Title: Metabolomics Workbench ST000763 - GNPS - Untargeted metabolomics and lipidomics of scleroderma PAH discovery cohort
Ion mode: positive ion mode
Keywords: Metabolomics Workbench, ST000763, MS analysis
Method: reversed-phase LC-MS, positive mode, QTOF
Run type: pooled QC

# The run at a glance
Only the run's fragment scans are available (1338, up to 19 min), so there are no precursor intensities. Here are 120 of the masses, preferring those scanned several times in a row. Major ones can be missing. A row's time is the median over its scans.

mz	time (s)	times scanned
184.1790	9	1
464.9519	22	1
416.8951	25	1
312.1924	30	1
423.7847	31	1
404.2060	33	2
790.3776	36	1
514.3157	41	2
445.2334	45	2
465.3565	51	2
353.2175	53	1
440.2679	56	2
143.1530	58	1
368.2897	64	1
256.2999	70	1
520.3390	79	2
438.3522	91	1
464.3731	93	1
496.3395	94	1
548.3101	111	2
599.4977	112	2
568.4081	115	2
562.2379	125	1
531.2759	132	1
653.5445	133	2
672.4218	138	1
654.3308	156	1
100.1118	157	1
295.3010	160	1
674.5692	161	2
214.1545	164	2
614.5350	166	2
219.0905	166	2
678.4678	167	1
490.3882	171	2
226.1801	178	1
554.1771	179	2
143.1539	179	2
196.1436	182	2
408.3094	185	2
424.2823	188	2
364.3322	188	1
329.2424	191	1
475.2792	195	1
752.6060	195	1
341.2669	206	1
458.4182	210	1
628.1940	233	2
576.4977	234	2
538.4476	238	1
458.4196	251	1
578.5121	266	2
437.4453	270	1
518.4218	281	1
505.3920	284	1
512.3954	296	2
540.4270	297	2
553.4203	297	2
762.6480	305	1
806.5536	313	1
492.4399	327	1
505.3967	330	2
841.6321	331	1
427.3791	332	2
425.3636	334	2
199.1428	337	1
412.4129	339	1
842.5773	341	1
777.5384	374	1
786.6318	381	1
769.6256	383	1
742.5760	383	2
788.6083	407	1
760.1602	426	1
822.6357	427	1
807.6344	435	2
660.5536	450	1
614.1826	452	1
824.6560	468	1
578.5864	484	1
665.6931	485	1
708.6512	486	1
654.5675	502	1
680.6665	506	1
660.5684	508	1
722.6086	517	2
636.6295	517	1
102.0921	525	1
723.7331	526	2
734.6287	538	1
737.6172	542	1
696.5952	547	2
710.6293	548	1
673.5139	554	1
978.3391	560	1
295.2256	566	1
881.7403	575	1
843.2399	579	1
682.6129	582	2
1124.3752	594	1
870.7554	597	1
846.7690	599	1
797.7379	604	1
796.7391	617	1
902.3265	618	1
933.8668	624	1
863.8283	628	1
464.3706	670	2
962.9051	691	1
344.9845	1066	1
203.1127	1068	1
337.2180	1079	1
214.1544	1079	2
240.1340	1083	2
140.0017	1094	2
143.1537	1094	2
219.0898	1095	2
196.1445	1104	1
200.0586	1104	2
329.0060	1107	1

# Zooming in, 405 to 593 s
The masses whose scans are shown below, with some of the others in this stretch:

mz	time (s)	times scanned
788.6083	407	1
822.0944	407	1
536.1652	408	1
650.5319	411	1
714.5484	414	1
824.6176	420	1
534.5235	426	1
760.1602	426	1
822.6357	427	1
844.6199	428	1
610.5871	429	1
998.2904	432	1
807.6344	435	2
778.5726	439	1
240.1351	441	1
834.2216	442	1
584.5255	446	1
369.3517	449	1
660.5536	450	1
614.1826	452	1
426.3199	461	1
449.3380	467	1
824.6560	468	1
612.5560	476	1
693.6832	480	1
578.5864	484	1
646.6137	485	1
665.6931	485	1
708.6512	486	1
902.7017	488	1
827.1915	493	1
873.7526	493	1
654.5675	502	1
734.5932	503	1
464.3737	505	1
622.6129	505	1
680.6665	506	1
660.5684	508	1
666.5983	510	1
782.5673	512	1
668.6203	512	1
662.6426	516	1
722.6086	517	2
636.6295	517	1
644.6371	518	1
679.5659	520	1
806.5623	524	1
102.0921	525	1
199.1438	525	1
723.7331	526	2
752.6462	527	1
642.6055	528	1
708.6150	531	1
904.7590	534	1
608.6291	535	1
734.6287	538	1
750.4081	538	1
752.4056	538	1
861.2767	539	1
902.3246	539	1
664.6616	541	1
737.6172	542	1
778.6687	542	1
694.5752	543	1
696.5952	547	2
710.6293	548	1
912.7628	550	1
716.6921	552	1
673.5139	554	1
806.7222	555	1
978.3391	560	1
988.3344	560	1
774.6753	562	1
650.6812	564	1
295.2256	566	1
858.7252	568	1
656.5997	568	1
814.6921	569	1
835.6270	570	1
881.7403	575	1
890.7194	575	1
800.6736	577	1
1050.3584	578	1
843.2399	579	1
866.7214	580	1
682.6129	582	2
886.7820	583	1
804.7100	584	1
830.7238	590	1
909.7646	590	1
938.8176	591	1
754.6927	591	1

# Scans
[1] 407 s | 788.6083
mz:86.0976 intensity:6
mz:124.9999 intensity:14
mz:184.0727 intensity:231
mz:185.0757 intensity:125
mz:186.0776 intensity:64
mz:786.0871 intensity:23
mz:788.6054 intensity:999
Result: Composition C44H85NO8P+; not identified further. Likely class: Glycerophospholipids. The selected precursor is its M+2 isotope peak.

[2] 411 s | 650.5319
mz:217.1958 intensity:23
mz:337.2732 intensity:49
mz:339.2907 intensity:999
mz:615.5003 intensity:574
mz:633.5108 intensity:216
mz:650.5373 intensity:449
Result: Candidate ion formulas, none certain: C39H72NO6+ 0.21.

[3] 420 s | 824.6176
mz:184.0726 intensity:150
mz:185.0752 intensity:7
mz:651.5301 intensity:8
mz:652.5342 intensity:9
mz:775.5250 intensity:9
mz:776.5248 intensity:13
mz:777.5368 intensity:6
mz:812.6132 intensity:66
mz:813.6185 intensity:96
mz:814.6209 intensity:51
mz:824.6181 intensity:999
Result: Ion formula probably C47H87NO8P+.
Peak formulas, by exact mass:
m/z 824.6181 C47H87NO8P+ (precursor)
m/z 651.5301 C36H76O7P+
m/z 184.0726 C5H15NO4P+

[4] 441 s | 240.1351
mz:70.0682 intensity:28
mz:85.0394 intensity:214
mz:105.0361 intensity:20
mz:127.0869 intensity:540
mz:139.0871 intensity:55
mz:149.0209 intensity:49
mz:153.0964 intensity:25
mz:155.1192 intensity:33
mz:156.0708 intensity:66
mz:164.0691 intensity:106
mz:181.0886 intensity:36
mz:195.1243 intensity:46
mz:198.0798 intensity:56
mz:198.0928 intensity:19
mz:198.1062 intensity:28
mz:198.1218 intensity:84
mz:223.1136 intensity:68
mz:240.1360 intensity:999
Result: Fragments with one fitting formula: 139.0871 C7H11N2O+, 127.0869 C6H11N2O+, 85.0394 C3H5N2O+.

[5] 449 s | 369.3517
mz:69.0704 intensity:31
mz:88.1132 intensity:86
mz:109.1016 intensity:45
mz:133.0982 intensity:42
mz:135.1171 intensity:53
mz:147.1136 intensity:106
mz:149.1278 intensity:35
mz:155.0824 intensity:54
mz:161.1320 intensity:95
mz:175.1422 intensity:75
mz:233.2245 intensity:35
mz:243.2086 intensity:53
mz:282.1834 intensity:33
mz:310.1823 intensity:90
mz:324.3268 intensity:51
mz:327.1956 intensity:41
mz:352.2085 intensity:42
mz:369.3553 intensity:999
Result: Fragments with one fitting formula: 161.1320 C12H17+, 149.1278 C6H17N2O2+, 135.1171 C10H15+, 109.1016 C8H13+, 69.0704 C5H9+.

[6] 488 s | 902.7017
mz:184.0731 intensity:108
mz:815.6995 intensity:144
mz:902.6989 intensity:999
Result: Ion formula probably C54H97NO7P+.

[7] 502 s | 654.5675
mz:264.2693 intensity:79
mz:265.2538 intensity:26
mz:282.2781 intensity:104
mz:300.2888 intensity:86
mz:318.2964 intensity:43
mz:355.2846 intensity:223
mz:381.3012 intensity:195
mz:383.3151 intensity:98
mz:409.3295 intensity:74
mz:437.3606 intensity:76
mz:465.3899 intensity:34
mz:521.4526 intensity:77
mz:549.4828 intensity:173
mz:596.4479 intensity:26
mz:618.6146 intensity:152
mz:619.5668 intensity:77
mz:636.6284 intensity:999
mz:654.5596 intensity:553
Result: Level 3: TG 36:1 | C39H72O6 | [M+NH4]+. Sum composition; the individual chains are not resolved.
Peak formulas, by exact mass:
m/z 654.5596 C39H76NO6+ (precursor)
m/z 437.3606 C27H49O4+
m/z 409.3295 C25H45O4+
m/z 383.3151 C23H43O4+
m/z 381.3012 C23H41O4+
m/z 355.2846 C21H39O4+
m/z 300.2888 C18H38NO2+
m/z 282.2781 C18H36NO+
m/z 264.2693 C18H34N+

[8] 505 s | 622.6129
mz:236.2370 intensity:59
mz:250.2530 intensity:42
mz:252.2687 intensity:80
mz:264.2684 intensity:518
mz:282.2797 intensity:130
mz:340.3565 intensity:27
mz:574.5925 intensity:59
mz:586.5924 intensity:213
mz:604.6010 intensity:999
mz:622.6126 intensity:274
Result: Fragments are those of a ceramide. Mass fits Cer 18:1;O2/22:0, C40H79NO3, as [M+H]+. Double-bond positions are not determined.
Peak formulas, by exact mass:
m/z 622.6126 C40H80NO3+ (precursor)
m/z 604.6010 C40H78NO2+
m/z 586.5924 C40H76NO+
m/z 574.5925 C39H76NO+
m/z 282.2797 C18H36NO+
m/z 264.2684 C18H34N+
m/z 252.2687 C17H34N+
m/z 250.2530 C17H32N+
m/z 236.2370 C16H30N+

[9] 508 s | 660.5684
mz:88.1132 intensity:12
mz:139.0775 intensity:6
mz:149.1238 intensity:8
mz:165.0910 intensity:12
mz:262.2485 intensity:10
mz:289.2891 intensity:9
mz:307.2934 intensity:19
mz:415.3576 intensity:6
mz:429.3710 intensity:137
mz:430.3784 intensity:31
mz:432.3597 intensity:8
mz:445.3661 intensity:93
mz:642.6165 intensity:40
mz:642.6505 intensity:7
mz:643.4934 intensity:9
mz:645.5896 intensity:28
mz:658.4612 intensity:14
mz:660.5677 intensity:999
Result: Comes out with scan 8, and the two masses fit one molecule, C40H79NO3, as [M+H]+ there and [M+K]+ here. Likely the lipid Cer 40:1;O2 (C40H79NO3, [M+K]+). Another ion of the same compound would help confirm this.
Peak formulas, by exact mass:
m/z 660.5677 C40H79KNO3+ (precursor)
m/z 432.3597 C26H51KNO+
m/z 289.2891 C21H37+
m/z 165.0910 C10H13O2+

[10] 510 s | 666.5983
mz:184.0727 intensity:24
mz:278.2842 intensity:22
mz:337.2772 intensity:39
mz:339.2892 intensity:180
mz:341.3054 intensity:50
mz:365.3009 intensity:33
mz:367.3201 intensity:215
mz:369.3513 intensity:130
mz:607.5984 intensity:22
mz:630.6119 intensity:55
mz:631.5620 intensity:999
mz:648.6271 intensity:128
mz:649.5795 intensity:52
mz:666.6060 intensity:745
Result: Composition C41H80NO5+; not identified further. A better scan would help confirm this.

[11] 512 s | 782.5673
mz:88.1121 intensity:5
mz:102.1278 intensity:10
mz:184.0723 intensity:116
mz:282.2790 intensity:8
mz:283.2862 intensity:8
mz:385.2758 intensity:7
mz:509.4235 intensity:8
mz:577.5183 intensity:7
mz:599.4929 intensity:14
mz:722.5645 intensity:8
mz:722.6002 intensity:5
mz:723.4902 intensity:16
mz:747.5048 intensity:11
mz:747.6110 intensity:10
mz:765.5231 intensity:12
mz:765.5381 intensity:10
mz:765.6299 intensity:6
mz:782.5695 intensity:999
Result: Ion formula probably C44H81NO8P+. Likely class: Glycerophospholipids.
Peak formulas, by exact mass:
m/z 782.5695 C44H81NO8P+ (precursor)
m/z 577.5183 C37H69O4+
m/z 385.2758 C25H37O3+
m/z 282.2790 C18H36NO+
m/z 102.1278 C6H16N+
m/z 88.1121 C5H14N+

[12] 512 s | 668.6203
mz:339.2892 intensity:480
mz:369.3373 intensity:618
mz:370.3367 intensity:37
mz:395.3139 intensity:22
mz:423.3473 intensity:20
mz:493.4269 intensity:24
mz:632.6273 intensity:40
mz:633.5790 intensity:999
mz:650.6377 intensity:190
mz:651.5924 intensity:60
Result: diacylglycerol; DG 18:1_20:0; C41H78O5; [M+NH4]+.
Peak formulas, by exact mass:
m/z 651.5924 C41H79O5+
m/z 633.5790 C41H77O4+
m/z 369.3373 C23H45O3+
m/z 339.2892 C21H39O3+

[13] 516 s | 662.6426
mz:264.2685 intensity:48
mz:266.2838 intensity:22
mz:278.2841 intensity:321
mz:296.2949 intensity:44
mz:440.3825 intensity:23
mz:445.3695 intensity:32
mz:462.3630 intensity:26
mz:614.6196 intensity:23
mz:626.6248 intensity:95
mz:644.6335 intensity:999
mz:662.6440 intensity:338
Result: Tentatively the lipid Cer 43:2;O2 (C43H83NO3, [M+H]+).
Peak formulas, by exact mass:
m/z 662.6440 C43H84NO3+ (precursor)
m/z 644.6335 C43H82NO2+
m/z 626.6248 C43H80NO+
m/z 296.2949 C19H38NO+
m/z 278.2841 C19H36N+
m/z 264.2685 C18H34N+

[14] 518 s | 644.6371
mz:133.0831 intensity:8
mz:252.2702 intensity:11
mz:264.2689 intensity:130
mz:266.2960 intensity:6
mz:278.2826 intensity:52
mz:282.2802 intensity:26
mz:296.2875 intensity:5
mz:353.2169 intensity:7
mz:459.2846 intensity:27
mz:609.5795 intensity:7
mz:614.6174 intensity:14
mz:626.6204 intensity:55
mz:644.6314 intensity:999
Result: Appears at about the same time as scan 13, and the two masses fit one molecule, C43H83NO3, as [M+H]+ there and [M+H-H2O]+ here. That would make the ion C43H82NO2+.
Peak formulas, by exact mass:
m/z 644.6314 C43H82NO2+ (precursor)
m/z 626.6204 C43H80NO+
m/z 282.2802 C18H36NO+
m/z 264.2689 C18H34N+
m/z 252.2702 C17H34N+

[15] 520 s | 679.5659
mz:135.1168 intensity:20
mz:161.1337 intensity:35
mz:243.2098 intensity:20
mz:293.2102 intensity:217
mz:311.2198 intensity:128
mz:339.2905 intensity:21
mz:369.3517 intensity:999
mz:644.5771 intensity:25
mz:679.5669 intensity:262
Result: Composition C45H75O4+; not identified further. Likely class: Steroids and steroid derivatives.
Peak formulas, by exact mass:
m/z 679.5669 C45H75O4+ (precursor)
m/z 369.3517 C27H45+
m/z 293.2102 C18H29O3+

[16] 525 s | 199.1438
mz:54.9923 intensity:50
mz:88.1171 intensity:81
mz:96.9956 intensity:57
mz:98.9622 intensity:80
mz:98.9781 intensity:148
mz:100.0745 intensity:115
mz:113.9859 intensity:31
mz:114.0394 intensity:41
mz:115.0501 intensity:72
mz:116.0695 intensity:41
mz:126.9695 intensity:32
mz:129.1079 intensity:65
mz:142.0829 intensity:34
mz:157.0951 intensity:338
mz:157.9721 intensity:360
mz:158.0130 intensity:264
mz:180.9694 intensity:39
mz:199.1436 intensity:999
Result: Ion formula probably C10H19N2O2+. This spectrum alone may not be enough to confirm it.

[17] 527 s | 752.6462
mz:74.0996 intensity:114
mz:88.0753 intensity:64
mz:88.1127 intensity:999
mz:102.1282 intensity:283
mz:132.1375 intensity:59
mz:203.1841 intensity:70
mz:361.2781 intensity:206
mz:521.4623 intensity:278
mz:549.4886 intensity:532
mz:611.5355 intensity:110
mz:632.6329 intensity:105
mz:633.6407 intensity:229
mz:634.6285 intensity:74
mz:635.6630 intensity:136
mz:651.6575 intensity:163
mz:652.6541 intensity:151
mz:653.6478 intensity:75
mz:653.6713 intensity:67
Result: Fragments with one fitting formula: 132.1375 C7H18NO+, 102.1282 C6H16N+, 88.1127 C5H14N+, 88.0753 C4H10NO+.

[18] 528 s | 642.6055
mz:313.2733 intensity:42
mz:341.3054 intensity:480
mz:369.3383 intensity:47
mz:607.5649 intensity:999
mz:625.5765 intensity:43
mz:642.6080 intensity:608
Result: The fragments point to diacylglycerol: DG 18:0_18:0, C39H76O5, [M+NH4]+. Branching and the place of the chain on the backbone are not determined.
Peak formulas, by exact mass:
m/z 642.6080 C39H80NO5+ (precursor)
m/z 625.5765 C39H77O5+
m/z 607.5649 C39H75O4+
m/z 369.3383 C23H45O3+
m/z 341.3054 C21H41O3+
m/z 313.2733 C19H37O3+

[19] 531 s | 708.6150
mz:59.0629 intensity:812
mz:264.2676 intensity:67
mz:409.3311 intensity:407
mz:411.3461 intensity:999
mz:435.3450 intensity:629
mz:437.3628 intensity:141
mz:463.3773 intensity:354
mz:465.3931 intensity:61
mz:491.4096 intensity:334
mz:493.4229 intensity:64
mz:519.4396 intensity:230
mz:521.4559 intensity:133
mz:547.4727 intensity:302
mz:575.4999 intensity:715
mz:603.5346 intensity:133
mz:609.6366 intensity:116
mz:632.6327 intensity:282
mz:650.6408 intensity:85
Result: Composition C43H82NO6+; not identified further. Likely class: Glycerolipids.
Peak formulas, by exact mass:
m/z 603.5346 C39H71O4+
m/z 547.4727 C35H63O4+
m/z 521.4559 C33H61O4+
m/z 519.4396 C33H59O4+
m/z 493.4229 C31H57O4+
m/z 491.4096 C31H55O4+
m/z 465.3931 C29H53O4+
m/z 463.3773 C29H51O4+
m/z 437.3628 C27H49O4+
m/z 435.3450 C27H47O4+
m/z 411.3461 C25H47O4+
m/z 409.3311 C25H45O4+
m/z 264.2676 C18H34N+

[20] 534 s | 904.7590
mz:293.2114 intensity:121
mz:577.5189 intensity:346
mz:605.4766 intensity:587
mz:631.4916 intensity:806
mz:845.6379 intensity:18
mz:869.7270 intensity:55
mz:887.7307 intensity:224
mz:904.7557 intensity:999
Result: Level 3: C55H98O8 | [M+NH4]+ | TG 52:4;O2 or isomer. Only the total of carbons and double bonds is known. Class: triacylglycerol.
Peak formulas, by exact mass:
m/z 904.7557 C55H102NO8+ (precursor)
m/z 887.7307 C55H99O8+
m/z 631.4916 C39H67O6+
m/z 605.4766 C37H65O6+
m/z 577.5189 C37H69O4+
m/z 293.2114 C18H29O3+

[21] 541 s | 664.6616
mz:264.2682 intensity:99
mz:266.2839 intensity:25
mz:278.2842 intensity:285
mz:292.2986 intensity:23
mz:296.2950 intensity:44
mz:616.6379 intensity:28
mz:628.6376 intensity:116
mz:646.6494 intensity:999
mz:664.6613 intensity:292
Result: Composition C43H86NO3+; not identified further. Likely class: Sphingolipids.
Peak formulas, by exact mass:
m/z 664.6613 C43H86NO3+ (precursor)
m/z 646.6494 C43H84NO2+
m/z 628.6376 C43H82NO+
m/z 296.2950 C19H38NO+
m/z 278.2842 C19H36N+
m/z 264.2682 C18H34N+

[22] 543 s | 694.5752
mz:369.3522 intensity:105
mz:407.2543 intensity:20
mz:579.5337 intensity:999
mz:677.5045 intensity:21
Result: Likely inorganic or metal-containing ion.

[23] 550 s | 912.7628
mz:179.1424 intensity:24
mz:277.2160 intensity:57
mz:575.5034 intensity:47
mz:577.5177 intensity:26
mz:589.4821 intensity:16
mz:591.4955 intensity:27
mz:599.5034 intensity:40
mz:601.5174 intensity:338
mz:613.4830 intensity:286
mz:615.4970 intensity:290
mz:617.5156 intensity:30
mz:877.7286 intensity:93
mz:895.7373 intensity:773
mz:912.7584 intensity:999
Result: Tentative: TG 54:6;O (C57H98O7, [M+NH4]+). Compound class: triacylglycerol.
Peak formulas, by exact mass:
m/z 912.7584 C57H102NO7+ (precursor)
m/z 895.7373 C57H99O7+
m/z 615.4970 C39H67O5+
m/z 613.4830 C39H65O5+
m/z 601.5174 C39H69O4+
m/z 599.5034 C39H67O4+
m/z 277.2160 C18H29O2+
m/z 179.1424 C12H19O+

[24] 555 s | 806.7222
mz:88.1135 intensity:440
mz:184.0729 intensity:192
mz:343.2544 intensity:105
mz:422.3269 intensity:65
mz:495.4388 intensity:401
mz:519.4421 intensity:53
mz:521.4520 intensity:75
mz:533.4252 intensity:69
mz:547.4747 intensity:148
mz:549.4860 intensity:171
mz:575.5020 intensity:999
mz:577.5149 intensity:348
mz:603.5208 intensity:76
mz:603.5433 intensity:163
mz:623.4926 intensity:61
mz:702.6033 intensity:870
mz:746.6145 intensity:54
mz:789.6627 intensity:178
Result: Composition C50H96NO6+; not identified further. Likely class: Glycerolipids.
Peak formulas, by exact mass:
m/z 575.5020 C37H67O4+
m/z 549.4860 C35H65O4+
m/z 547.4747 C35H63O4+
m/z 519.4421 C33H59O4+
m/z 495.4388 C31H59O4+
m/z 422.3269 C25H44NO4+

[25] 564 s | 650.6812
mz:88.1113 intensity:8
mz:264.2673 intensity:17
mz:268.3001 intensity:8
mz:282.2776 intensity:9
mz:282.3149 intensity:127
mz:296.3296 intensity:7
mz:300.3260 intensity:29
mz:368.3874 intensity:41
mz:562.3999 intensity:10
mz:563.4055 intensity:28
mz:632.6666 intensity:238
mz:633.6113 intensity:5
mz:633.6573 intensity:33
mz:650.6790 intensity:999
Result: Likely formula C43H87NO2 ([M+H]+, ion C43H88NO2+).

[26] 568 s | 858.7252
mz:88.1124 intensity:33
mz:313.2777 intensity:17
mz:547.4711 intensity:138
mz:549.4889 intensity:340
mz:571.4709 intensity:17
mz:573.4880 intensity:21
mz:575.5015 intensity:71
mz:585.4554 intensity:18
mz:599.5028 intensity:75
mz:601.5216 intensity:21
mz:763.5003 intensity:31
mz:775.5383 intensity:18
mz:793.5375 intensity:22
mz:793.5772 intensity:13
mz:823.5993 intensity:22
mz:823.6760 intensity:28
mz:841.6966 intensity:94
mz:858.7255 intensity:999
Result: Losses from the precursor: NH3 to 841.6966. Fragments with one fitting formula: 88.1124 C5H14N+.

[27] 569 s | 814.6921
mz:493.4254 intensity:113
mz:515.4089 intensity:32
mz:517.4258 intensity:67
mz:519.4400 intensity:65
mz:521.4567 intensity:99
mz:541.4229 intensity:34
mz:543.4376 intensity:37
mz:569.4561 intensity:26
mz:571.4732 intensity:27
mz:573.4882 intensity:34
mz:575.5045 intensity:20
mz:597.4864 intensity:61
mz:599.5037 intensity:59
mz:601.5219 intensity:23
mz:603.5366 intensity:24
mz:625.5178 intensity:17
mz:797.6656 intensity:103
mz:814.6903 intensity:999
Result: triacylglycerol; TG 48:5; C51H88O6; [M+NH4]+. Only the total of carbons and double bonds is known.
Peak formulas, by exact mass:
m/z 814.6903 C51H92NO6+ (precursor)
m/z 797.6656 C51H89O6+
m/z 625.5178 C41H69O4+
m/z 603.5366 C39H71O4+
m/z 601.5219 C39H69O4+
m/z 599.5037 C39H67O4+
m/z 597.4864 C39H65O4+
m/z 575.5045 C37H67O4+
m/z 573.4882 C37H65O4+
m/z 571.4732 C37H63O4+
m/z 569.4561 C37H61O4+
m/z 541.4229 C35H57O4+
m/z 521.4567 C33H61O4+
m/z 519.4400 C33H59O4+
m/z 517.4258 C33H57O4+
m/z 515.4089 C33H55O4+
m/z 493.4254 C31H57O4+

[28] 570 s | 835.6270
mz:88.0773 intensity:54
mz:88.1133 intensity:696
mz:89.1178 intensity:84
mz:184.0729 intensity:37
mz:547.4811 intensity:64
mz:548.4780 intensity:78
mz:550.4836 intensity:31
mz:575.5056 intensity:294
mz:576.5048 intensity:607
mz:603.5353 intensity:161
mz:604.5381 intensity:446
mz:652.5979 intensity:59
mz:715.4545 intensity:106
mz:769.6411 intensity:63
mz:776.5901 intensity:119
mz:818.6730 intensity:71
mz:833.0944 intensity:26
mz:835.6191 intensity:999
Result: Comes out with scan 27, and together they fit one molecule, C51H88O6, as [M+NH4]+ there and [M+K]+ here. That would make the ion C51H88KO6+.
Peak formulas, by exact mass:
m/z 835.6191 C51H88KO6+ (precursor)
m/z 604.5381 C41H73K+•
m/z 603.5353 C39H71O4+
m/z 576.5048 C39H69K+•
m/z 575.5056 C37H67O4+
m/z 548.4780 C35H64O4+•

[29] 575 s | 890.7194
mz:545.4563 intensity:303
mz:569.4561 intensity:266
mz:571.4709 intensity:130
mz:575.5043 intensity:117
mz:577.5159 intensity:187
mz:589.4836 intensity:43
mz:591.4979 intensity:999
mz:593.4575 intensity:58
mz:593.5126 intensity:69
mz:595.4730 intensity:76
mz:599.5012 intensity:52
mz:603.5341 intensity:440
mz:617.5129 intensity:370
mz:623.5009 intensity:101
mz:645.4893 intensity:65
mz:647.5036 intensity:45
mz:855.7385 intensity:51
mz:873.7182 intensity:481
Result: Composition C57H96NO6+; not identified further. Likely class: Glycerolipids.
Peak formulas, by exact mass:
m/z 873.7182 C57H95NO5+•
m/z 647.5036 C43H67O4+
m/z 645.4893 C43H65O4+
m/z 623.5009 C41H67O4+
m/z 617.5129 C39H69O5+
m/z 603.5341 C39H71O4+
m/z 599.5012 C39H67O4+
m/z 595.4730 C39H63O4+
m/z 593.5126 C37H69O5+
m/z 593.4575 C39H61O4+
m/z 591.4979 C37H67O5+
m/z 589.4836 C37H65O5+
m/z 575.5043 C37H67O4+
m/z 571.4709 C37H63O4+
m/z 569.4561 C37H61O4+
m/z 545.4563 C35H61O4+

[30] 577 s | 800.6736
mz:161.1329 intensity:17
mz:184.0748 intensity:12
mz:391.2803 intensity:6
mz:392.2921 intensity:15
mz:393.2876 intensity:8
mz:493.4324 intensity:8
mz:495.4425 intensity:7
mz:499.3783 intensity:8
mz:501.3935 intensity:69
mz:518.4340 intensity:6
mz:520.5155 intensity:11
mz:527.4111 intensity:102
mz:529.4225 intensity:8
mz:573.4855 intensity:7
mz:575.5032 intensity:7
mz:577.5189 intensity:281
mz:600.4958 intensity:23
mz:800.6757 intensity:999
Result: [M+NH4]+ of TG 47:5, C50H86O6 (rule-based lipid annotation).
Peak formulas, by exact mass:
m/z 800.6757 C50H90NO6+ (precursor)
m/z 600.4958 C38H66NO4+
m/z 577.5189 C37H69O4+
m/z 527.4111 C34H55O4+
m/z 501.3935 C32H53O4+
m/z 161.1329 C12H17+

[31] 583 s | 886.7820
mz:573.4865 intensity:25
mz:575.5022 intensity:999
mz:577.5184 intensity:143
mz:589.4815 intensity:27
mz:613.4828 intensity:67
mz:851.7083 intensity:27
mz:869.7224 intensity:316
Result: Likely formula C56H100O6 ([M+NH4]+, ion C56H104NO6+). Likely class: Glycerolipids.
Peak formulas, by exact mass:
m/z 577.5184 C37H69O4+
m/z 575.5022 C37H67O4+

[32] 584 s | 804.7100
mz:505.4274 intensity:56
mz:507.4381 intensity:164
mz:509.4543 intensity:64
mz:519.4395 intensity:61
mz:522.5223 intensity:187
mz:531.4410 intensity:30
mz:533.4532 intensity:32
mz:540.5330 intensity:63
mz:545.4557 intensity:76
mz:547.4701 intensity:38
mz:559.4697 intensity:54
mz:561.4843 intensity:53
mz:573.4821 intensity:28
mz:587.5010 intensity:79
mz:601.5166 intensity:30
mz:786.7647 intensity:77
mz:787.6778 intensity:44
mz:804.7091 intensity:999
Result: Composition C50H94NO6+; not identified further. Likely class: Glycerolipids.
Peak formulas, by exact mass:
m/z 804.7091 C50H94NO6+ (precursor)
m/z 787.6778 C50H91O6+
m/z 601.5166 C39H69O4+
m/z 587.5010 C38H67O4+
m/z 559.4697 C36H63O4+
m/z 547.4701 C35H63O4+
m/z 545.4557 C35H61O4+
m/z 540.5330 C34H70NO3+
m/z 531.4410 C34H59O4+
m/z 522.5223 C34H68NO2+
m/z 519.4395 C33H59O4+
m/z 509.4543 C32H61O4+
m/z 505.4274 C32H57O4+

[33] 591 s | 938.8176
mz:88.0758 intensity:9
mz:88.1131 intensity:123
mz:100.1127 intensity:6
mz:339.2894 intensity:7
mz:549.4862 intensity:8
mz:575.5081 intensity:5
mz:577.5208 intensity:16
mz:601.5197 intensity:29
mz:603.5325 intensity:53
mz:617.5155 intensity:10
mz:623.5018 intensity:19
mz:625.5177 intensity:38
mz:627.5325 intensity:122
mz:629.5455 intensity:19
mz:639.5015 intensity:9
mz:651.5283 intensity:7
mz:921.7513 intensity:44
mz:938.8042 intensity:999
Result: Composition C60H108NO6+; not identified further. Likely class: Glycerolipids.
Peak formulas, by exact mass:
m/z 639.5015 C41H67O5+
m/z 627.5325 C41H71O4+
m/z 625.5177 C41H69O4+
m/z 623.5018 C41H67O4+
m/z 617.5155 C39H69O5+
m/z 603.5325 C39H71O4+
m/z 601.5197 C39H69O4+
m/z 577.5208 C37H69O4+
m/z 549.4862 C35H65O4+
m/z 339.2894 C21H39O3+

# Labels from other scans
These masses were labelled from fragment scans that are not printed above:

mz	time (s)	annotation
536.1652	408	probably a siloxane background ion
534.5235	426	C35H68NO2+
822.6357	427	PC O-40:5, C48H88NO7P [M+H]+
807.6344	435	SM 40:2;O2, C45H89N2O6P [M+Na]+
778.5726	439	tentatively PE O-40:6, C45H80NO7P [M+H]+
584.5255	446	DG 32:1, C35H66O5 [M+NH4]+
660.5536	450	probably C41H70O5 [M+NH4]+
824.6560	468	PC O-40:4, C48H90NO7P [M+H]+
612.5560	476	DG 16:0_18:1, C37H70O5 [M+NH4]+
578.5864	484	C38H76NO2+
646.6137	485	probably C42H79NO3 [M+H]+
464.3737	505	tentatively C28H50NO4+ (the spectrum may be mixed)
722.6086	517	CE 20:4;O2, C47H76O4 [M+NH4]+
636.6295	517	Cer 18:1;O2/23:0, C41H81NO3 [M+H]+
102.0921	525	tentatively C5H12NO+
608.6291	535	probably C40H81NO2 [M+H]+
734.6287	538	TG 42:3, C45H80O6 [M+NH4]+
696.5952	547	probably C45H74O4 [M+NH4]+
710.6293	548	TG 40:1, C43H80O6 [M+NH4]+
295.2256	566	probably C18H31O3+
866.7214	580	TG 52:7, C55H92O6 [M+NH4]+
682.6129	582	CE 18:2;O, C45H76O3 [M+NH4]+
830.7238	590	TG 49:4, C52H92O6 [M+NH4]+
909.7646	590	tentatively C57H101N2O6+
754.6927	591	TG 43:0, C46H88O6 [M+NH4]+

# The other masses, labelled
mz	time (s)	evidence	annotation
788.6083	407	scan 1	perhaps an isotope peak of C44H85NO8P+
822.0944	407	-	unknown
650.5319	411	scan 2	unknown
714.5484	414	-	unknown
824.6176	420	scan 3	tentatively C47H87NO8P+
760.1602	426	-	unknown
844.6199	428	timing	probably [M+Na]+ of the molecule that gives 822.6357 (PC O-40:5)
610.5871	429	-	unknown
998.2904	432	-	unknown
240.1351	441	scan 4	unknown
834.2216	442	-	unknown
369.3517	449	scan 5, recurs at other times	unknown (perhaps background, or a peak's tail)
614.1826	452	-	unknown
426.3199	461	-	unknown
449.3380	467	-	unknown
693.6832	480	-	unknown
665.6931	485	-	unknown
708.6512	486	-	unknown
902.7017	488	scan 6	tentatively C54H97NO7P+
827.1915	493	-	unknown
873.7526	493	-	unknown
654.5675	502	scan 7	TG 36:1, C39H72O6 [M+NH4]+
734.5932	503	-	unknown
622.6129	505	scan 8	Cer 18:1;O2/22:0, C40H79NO3 [M+H]+
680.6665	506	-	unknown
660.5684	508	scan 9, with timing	probably [M+K]+ of the molecule that gives 622.6129 (Cer 18:1;O2/22:0)
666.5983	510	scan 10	probably C41H80NO5+
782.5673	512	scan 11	tentatively C44H81NO8P+
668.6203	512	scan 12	DG 18:1_20:0, C41H78O5 [M+NH4]+
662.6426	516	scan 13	tentatively Cer 43:2;O2, C43H83NO3 [M+H]+
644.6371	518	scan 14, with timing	probably [M+H-H2O]+ of the molecule that gives 662.6426 (tentatively Cer 43:2;O2)
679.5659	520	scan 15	C45H75O4+
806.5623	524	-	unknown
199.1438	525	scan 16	tentatively C10H19N2O2+
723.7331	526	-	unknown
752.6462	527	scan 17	unknown
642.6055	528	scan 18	DG 18:0_18:0, C39H76O5 [M+NH4]+
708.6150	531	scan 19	C43H82NO6+
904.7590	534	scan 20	tentatively TG 52:4;O2 or an isomer, C55H98O8 [M+NH4]+
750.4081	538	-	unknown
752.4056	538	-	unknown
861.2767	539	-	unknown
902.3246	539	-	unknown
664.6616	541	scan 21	C43H86NO3+
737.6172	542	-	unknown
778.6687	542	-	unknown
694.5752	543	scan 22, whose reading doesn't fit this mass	unknown
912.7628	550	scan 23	tentatively TG 54:6;O or an isomer, C57H98O7 [M+NH4]+
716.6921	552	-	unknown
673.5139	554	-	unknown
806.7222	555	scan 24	C50H96NO6+
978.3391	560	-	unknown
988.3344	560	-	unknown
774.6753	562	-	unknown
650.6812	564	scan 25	probably C43H87NO2 [M+H]+
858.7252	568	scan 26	unknown
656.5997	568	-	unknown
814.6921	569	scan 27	TG 48:5, C51H88O6 [M+NH4]+
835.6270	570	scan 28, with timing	probably [M+K]+ of the molecule that gives 814.6921 (TG 48:5)
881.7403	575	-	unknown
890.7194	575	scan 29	C57H96NO6+
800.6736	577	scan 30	TG 47:5, C50H86O6 [M+NH4]+
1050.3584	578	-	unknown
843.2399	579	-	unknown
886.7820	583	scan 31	probably C56H100O6 [M+NH4]+
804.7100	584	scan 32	C50H94NO6+
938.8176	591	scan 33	C60H108NO6+

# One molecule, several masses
- At 427 s, 2 masses probably come from one molecule, PC O-40:5 (C48H88NO7P): 822.6357 [M+H]+ and 844.6199 [M+Na]+.
- At 505 s, 2 masses probably come from one molecule, Cer 18:1;O2/22:0 (C40H79NO3): 622.6129 [M+H]+ and 660.5684 [M+K]+.
- At 516 s, 2 masses probably come from one molecule, tentatively Cer 43:2;O2 (C43H83NO3): 662.6426 [M+H]+ and 644.6371 [M+H-H2O]+.
- At 569 s, 2 masses probably come from one molecule, TG 48:5 (C51H88O6): 814.6921 [M+NH4]+ and 835.6270 [M+K]+.